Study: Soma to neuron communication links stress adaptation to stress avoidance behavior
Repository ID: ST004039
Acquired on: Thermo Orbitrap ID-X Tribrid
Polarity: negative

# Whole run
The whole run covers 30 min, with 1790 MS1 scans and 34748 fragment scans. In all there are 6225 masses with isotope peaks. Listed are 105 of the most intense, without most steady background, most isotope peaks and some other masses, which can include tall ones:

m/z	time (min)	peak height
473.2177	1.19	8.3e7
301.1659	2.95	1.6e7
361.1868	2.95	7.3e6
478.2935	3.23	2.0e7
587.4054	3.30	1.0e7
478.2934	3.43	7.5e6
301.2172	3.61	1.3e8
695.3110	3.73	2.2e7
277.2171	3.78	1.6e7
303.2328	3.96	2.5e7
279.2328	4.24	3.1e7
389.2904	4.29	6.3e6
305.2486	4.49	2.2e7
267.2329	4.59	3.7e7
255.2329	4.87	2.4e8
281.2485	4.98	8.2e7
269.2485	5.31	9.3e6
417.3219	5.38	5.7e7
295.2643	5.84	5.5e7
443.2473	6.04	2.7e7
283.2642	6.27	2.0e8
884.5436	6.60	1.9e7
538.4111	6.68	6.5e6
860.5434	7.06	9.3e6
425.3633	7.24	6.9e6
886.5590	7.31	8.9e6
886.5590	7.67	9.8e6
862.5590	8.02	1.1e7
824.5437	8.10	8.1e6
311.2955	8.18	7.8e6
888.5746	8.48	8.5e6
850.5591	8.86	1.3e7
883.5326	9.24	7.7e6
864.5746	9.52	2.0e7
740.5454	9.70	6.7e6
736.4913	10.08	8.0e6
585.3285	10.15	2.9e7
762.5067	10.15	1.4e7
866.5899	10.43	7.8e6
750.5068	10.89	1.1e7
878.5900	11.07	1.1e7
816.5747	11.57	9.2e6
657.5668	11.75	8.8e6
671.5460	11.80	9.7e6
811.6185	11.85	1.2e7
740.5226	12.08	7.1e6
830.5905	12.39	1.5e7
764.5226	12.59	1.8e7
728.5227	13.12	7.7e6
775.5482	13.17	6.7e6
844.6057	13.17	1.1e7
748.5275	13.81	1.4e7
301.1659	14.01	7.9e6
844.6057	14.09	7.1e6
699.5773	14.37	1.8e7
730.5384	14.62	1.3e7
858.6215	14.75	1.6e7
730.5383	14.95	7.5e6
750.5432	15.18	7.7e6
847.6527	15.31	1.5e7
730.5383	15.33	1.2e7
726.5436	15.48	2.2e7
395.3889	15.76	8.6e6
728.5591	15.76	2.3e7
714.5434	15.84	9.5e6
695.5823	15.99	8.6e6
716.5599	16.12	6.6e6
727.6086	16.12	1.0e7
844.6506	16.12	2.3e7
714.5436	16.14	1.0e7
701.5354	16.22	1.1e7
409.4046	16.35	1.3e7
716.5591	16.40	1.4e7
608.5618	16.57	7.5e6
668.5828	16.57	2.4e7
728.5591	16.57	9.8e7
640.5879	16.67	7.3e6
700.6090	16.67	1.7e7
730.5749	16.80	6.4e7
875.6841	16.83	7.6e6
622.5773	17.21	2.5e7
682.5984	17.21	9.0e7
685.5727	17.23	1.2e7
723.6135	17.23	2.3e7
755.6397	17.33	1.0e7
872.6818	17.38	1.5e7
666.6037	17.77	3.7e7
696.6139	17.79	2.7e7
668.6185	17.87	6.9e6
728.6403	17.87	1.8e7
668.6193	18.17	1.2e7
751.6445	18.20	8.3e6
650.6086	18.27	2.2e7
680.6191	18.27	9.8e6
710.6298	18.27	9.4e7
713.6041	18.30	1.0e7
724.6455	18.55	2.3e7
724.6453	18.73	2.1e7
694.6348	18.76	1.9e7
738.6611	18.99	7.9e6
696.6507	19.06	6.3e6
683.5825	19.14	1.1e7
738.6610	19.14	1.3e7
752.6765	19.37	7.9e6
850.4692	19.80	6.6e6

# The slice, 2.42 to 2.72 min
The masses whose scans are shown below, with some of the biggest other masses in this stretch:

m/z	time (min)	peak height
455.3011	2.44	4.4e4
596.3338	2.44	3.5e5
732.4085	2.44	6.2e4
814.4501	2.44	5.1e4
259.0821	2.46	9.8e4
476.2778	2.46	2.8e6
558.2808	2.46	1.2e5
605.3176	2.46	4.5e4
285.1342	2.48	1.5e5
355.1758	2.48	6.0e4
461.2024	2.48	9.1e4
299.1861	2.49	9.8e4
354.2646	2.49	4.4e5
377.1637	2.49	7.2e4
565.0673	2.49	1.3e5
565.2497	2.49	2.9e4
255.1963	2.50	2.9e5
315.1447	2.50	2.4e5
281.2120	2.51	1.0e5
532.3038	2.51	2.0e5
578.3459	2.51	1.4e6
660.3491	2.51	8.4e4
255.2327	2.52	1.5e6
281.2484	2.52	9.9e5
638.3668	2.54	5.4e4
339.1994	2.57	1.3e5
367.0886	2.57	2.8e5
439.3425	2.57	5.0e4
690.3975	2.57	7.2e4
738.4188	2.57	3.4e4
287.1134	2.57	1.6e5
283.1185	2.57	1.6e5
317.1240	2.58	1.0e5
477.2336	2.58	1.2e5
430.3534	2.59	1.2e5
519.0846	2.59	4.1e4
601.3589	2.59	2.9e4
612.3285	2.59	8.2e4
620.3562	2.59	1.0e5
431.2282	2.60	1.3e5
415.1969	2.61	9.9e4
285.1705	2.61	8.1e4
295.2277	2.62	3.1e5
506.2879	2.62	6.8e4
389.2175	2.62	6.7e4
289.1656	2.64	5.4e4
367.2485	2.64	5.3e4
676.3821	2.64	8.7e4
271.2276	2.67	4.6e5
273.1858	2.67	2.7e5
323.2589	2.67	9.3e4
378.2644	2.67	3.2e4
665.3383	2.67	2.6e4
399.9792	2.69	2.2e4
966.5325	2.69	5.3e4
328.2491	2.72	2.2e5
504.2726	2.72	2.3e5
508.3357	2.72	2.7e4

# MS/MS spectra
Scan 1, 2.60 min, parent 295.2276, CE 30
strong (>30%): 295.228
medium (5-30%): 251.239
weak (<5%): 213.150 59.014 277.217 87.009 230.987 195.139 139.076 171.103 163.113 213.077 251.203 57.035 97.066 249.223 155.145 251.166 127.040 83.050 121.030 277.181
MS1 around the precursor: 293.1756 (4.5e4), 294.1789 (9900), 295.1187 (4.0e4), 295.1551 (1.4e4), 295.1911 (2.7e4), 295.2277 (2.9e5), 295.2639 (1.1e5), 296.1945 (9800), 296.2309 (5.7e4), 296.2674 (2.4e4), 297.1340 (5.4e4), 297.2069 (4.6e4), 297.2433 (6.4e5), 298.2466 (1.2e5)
Composition C18H31O3-; not identified further. May be an in-source fragment. Estimated probability 1.00.
Peak assignments:
  295.228 = C18H31O3- (precursor)
  277.217 = C18H29O2- (H2O lost)
  251.239 = C17H31O- (CO2 lost)
  251.166 = C15H23O3- (C3H8 lost)
  249.223 = C17H29O- (CH2O2 lost)
  213.150 = C12H21O3- (C6H10 lost)
  195.139 = C12H19O2- (C6H12O lost)
  171.103 = C9H15O3- (C9H16 lost)
  163.113 = C11H15O- (C7H16O2 lost)
  155.145 = C10H19O- (C8H12O2 lost)
  139.076 = C8H11O2- (C10H20O lost)
  127.040 = C6H7O3- (C12H24 lost)
  121.030 = C7H5O2-
  97.066 = C6H9O- (C12H22O2 lost)
  87.009 = C3H3O3-
  83.050 = C5H7O-
  59.014 = C2H3O2-
  57.035 = C3H5O-

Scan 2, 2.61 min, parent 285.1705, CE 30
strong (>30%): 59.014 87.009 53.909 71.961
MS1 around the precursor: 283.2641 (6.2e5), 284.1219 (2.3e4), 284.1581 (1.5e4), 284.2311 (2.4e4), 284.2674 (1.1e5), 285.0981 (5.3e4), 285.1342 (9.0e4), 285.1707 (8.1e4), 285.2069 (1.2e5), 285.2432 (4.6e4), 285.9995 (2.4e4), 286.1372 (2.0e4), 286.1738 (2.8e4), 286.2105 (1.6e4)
Ion formula probably C15H25O5-. Estimated probability 0.86. The spectrum may be mixed.
Peak assignments:
  87.009 = C3H3O3- (C12H22O2 lost)
  59.014 = C2H3O2-

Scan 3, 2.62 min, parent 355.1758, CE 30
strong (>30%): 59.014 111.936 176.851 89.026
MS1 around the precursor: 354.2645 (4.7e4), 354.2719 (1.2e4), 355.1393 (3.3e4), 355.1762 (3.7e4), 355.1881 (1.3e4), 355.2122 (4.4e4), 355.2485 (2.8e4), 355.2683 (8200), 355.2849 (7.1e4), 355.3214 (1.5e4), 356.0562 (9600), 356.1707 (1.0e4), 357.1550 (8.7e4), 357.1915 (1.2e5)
Ion formula probably C18H27O7-. The spectrum may be mixed.

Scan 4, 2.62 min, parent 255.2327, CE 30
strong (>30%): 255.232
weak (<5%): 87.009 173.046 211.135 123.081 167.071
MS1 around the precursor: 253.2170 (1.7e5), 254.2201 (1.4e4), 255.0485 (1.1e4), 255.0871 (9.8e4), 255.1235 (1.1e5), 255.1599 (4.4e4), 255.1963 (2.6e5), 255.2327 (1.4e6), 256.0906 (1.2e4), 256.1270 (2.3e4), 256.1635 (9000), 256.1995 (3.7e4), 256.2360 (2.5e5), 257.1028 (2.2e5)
Ion formula probably C16H31O2-. A better scan would help confirm this.

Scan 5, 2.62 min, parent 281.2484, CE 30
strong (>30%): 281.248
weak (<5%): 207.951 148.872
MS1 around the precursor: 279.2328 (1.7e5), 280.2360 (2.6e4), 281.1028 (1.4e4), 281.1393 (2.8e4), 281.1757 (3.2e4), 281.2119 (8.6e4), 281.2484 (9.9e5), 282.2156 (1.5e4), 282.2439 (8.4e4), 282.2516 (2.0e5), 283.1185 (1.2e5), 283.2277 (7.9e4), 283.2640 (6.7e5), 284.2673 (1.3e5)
Ion formula probably C18H33O2-. A better scan would help confirm this.

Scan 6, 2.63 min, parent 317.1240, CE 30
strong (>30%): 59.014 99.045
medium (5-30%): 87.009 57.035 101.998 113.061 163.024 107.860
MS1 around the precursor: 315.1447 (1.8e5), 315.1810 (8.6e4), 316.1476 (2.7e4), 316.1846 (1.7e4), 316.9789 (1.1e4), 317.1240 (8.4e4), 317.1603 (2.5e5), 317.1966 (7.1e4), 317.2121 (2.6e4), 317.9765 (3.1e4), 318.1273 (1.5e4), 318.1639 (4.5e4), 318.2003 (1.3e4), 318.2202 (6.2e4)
Ion formula probably C14H21O8-. Estimated probability 0.57. The spectrum may be mixed.
Peak assignments:
  163.024 = C5H7O6- (C9H14O2 lost)
  113.061 = C6H9O2-
  99.045 = C5H7O2-
  87.009 = C3H3O3-
  59.014 = C2H3O2-
  57.035 = C3H5O-

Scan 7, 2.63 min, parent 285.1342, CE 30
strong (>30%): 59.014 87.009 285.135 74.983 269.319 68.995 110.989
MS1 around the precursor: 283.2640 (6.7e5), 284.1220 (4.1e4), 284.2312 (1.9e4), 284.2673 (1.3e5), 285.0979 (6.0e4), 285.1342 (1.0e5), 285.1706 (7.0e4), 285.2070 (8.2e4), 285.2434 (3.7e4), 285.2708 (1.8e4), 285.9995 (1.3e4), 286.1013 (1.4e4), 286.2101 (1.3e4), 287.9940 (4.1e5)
Ion formula probably C14H21O6-. A better scan would help confirm this. The spectrum may be mixed.

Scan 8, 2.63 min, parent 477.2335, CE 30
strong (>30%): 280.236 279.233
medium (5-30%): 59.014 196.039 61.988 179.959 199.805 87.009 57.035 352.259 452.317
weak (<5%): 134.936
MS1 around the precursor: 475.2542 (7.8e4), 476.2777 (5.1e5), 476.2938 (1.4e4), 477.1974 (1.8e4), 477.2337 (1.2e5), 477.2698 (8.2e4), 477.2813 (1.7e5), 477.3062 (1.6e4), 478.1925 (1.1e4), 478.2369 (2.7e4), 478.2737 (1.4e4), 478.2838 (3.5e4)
Ion formula probably C22H37O11-. A better scan would help confirm this. Some main peaks are unassigned, so the spectrum may be mixed. The spectrum may be mixed.

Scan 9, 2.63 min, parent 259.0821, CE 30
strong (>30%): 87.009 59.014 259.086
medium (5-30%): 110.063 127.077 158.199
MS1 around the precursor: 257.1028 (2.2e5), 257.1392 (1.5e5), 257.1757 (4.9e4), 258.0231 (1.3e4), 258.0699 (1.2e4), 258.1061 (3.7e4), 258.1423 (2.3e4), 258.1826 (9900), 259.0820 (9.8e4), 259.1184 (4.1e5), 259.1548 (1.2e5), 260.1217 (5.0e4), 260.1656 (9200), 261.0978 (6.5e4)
Ion formula probably C11H15O7-. Estimated probability 0.90. The spectrum may be mixed.
Peak assignments:
  127.077 = C7H11O2- (C4H4O5 lost)
  87.009 = C3H3O3- (C8H12O4 lost)
  59.014 = C2H3O2-
Chance of each structure for C11H16O7 [M-H]-:
  CC(=O)C1(O)OC(C)C(O)(C(C)=O)C1(O)C(C)=O 9%
  CC(=O)OC1C(C)OC(O)(C(C)=O)C1(O)C(C)=O 7%
  6-[hydroxy(2H-pyran-2-yl)methyl]oxane-2,3,4,5-tetrol, OC1OC(C(O)C2C=CC=CO2)C(O)C(O)C1O 3%
  something else 81%

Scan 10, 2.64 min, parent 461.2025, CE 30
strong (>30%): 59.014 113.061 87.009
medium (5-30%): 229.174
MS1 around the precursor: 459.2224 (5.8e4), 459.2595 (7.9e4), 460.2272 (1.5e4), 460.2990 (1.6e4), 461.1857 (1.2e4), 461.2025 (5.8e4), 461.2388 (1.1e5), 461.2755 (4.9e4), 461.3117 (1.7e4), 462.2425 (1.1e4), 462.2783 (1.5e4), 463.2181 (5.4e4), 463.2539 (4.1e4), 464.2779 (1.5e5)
Composition C21H33O11-; not identified further. A better scan would help confirm this. Estimated probability 0.97. The spectrum may be mixed.
Peak assignments:
  113.061 = C6H9O2-
  87.009 = C3H3O3-
  59.014 = C2H3O2-

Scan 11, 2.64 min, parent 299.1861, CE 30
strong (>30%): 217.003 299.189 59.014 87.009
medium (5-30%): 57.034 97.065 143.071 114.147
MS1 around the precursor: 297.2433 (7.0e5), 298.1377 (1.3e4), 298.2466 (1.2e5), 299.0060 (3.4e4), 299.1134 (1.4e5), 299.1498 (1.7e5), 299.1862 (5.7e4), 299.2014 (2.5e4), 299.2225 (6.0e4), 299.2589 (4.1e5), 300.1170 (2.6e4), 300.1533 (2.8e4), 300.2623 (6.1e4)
Ion formula probably C16H27O5-. A better scan would help confirm this. Estimated probability 0.69. The spectrum may be mixed.
Peak assignments:
  299.189 = C16H27O5- (precursor)
  143.071 = C7H11O3- (C9H16O2 lost)
  97.065 = C6H9O-
  87.009 = C3H3O3-
  59.014 = C2H3O2-
  57.034 = C3H5O-

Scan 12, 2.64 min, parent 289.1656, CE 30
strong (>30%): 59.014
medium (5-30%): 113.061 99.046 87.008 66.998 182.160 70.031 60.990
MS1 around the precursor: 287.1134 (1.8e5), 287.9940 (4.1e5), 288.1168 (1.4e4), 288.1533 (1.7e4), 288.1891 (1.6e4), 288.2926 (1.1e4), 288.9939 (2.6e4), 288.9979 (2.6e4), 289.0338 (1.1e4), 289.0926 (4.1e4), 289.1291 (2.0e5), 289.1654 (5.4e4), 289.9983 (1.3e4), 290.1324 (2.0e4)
Composition C14H25O6-; not identified further. Estimated probability 0.99.
Peak assignments:
  113.061 = C6H9O2- (C8H16O4 lost)
  99.046 = C5H7O2- (C9H18O4 lost)
  87.008 = C3H3O3-
  59.014 = C2H3O2-

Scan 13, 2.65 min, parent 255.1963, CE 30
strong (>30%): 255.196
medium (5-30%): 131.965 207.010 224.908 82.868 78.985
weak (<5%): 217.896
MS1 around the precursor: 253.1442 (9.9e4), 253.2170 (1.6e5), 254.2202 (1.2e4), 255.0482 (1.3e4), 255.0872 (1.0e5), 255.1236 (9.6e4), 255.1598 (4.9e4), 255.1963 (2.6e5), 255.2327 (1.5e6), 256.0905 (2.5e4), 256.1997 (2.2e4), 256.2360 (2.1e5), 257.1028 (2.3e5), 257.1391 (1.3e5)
Ion formula probably C15H27O3-. The spectrum may be mixed.

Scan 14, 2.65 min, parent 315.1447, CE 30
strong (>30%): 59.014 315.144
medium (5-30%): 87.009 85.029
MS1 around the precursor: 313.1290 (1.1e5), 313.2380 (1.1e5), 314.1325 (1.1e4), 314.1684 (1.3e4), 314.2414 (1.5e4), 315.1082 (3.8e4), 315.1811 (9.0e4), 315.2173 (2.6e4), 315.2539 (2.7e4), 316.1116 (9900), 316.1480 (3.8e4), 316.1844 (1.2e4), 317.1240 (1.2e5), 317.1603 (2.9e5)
Ion formula probably C15H23O7-. Estimated probability 0.75.
Peak assignments:
  315.144 = C15H23O7- (precursor)
  87.009 = C3H3O3-
  85.029 = C4H5O2-
  59.014 = C2H3O2-

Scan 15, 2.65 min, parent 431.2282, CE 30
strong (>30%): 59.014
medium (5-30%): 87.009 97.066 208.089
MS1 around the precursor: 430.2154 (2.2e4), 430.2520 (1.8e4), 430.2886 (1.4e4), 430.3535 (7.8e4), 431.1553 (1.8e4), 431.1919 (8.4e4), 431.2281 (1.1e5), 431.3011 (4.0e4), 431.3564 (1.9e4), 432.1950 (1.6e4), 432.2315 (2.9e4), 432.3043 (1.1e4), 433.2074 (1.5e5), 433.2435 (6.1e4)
Composition C21H35O9-; not identified further. A better scan would help confirm this. Estimated probability 0.98. The spectrum may be mixed.
Peak assignments:
  208.089 = C15H12O-•
  97.066 = C6H9O-
  87.009 = C3H3O3-
  59.014 = C2H3O2-

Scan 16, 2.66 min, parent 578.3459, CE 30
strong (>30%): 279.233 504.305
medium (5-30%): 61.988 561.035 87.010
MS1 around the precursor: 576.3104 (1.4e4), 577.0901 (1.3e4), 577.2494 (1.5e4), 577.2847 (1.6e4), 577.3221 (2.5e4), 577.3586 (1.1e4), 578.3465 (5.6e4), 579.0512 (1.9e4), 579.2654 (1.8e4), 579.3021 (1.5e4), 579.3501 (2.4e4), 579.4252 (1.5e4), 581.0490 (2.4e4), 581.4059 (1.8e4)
Ion formula probably C28H53NO9P-. Estimated probability 0.68. Class: Glycerophospholipids.
Peak assignments:
  279.233 = C18H31O2-

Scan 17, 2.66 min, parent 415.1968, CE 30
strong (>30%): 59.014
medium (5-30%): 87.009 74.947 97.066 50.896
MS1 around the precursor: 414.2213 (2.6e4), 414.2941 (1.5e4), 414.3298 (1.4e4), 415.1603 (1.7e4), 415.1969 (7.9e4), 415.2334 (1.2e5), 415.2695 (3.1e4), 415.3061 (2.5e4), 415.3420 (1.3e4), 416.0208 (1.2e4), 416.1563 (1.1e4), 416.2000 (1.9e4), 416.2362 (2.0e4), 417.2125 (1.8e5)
Ion formula probably C20H31O9-. Estimated probability 0.52. The spectrum may be mixed.
Peak assignments:
  97.066 = C6H9O-
  87.009 = C3H3O3-
  59.014 = C2H3O2-

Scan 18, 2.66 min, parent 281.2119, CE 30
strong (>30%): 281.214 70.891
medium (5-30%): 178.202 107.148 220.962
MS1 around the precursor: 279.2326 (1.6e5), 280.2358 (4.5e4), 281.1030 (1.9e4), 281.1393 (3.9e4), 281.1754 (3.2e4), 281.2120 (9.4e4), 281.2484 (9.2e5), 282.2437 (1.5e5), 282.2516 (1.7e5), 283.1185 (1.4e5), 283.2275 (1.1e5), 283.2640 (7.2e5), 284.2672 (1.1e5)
Ion formula probably C17H29O3-. This ion alone may not settle the call. The spectrum may be mixed.

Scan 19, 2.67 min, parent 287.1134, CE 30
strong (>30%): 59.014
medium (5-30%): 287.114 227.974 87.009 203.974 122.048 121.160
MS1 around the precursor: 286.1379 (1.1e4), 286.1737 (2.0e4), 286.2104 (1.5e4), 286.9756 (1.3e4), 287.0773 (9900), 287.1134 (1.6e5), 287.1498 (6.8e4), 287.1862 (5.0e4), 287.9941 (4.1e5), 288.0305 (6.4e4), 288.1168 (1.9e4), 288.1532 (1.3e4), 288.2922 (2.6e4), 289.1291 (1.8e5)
Ion formula probably C13H19O7-. Estimated probability 0.56.
Peak assignments:
  287.114 = C13H19O7- (precursor)
  87.009 = C3H3O3-
  59.014 = C2H3O2-

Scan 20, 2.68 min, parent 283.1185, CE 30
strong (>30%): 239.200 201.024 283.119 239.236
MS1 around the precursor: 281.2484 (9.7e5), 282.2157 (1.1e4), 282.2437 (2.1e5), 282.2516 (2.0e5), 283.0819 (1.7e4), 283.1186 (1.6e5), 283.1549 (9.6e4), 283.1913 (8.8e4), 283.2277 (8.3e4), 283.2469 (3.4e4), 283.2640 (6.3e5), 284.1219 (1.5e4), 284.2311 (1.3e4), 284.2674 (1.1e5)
Ion formula probably C14H19O6-. A better scan would help confirm this. The spectrum may be mixed.

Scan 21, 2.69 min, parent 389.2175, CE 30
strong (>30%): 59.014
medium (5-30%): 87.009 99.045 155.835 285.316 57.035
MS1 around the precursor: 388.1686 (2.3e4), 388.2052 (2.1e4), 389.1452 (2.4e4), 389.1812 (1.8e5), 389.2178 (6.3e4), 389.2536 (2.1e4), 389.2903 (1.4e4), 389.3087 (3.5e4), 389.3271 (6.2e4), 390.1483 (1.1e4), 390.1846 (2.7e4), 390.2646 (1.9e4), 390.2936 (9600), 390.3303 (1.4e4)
Composition C19H33O8-; not identified further. Estimated probability 0.95.
Peak assignments:
  99.045 = C5H7O2-
  87.009 = C3H3O3-
  59.014 = C2H3O2-
  57.035 = C3H5O-

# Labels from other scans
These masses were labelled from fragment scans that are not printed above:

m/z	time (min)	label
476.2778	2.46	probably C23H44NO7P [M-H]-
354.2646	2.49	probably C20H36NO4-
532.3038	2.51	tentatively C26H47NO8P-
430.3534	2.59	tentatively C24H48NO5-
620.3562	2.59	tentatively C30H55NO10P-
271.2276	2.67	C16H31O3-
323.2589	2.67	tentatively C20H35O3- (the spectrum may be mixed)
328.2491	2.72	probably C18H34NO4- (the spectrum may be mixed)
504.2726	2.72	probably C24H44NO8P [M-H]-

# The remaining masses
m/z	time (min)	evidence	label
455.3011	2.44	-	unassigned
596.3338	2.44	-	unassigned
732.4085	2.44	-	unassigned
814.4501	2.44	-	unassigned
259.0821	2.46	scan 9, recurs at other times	tentatively C11H15O7- (the spectrum may be mixed) (perhaps background, or a peak's tail)
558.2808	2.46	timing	probably [M-H+CH3COONa]- of the molecule that gives 476.2778 (C23H44NO7P)
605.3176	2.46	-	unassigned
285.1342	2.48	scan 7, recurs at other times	tentatively C14H21O6- (the spectrum may be mixed) (perhaps background, or a peak's tail)
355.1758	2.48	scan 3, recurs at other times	tentatively C18H27O7- (the spectrum may be mixed) (perhaps background, or a peak's tail)
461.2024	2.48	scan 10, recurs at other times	probably C21H33O11- (the spectrum may be mixed) (perhaps background, or a peak's tail)
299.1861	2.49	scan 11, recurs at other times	tentatively C16H27O5- (the spectrum may be mixed) (perhaps background, or a peak's tail)
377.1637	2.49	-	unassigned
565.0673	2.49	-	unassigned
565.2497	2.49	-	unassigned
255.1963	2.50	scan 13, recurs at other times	tentatively C15H27O3- (the spectrum may be mixed) (perhaps background, or a peak's tail)
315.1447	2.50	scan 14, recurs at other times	tentatively C15H23O7- (perhaps background, or a peak's tail)
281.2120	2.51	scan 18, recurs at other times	tentatively C17H29O3- (the spectrum may be mixed) (perhaps background, or a peak's tail)
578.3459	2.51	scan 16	tentatively C28H53NO9P-
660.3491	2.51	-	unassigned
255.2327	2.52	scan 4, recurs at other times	tentatively C16H31O2- (perhaps background, or a peak's tail)
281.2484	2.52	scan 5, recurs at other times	tentatively C18H33O2- (perhaps background, or a peak's tail)
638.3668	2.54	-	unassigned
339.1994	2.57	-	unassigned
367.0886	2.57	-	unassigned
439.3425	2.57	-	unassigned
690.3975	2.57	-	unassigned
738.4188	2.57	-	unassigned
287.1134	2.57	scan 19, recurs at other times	tentatively C13H19O7- (perhaps background, or a peak's tail)
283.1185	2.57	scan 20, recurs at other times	tentatively C14H19O6- (the spectrum may be mixed) (perhaps background, or a peak's tail)
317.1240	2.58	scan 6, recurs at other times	tentatively C14H21O8- (the spectrum may be mixed) (perhaps background, or a peak's tail)
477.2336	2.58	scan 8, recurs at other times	tentatively C22H37O11- (the spectrum may be mixed) (perhaps background, or a peak's tail)
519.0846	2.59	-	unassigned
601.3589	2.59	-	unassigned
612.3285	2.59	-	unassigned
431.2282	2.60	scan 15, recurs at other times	probably C21H35O9- (the spectrum may be mixed) (perhaps background, or a peak's tail)
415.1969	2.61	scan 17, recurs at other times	tentatively C20H31O9- (the spectrum may be mixed) (perhaps background, or a peak's tail)
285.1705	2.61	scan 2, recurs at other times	tentatively C15H25O5- (the spectrum may be mixed) (perhaps background, or a peak's tail)
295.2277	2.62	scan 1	C18H31O3-
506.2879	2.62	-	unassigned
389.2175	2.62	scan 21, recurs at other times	C19H33O8- (perhaps background, or a peak's tail)
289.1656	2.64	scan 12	C14H25O6-
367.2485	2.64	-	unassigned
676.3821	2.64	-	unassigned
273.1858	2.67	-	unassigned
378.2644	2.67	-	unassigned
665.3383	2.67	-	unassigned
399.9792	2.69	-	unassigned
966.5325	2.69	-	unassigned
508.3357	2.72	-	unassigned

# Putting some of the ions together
- At 2.46 min, 2 masses probably come from one molecule, C23H44NO7P: 476.2778 [M-H]- and 558.2808 [M-H+CH3COONa]-.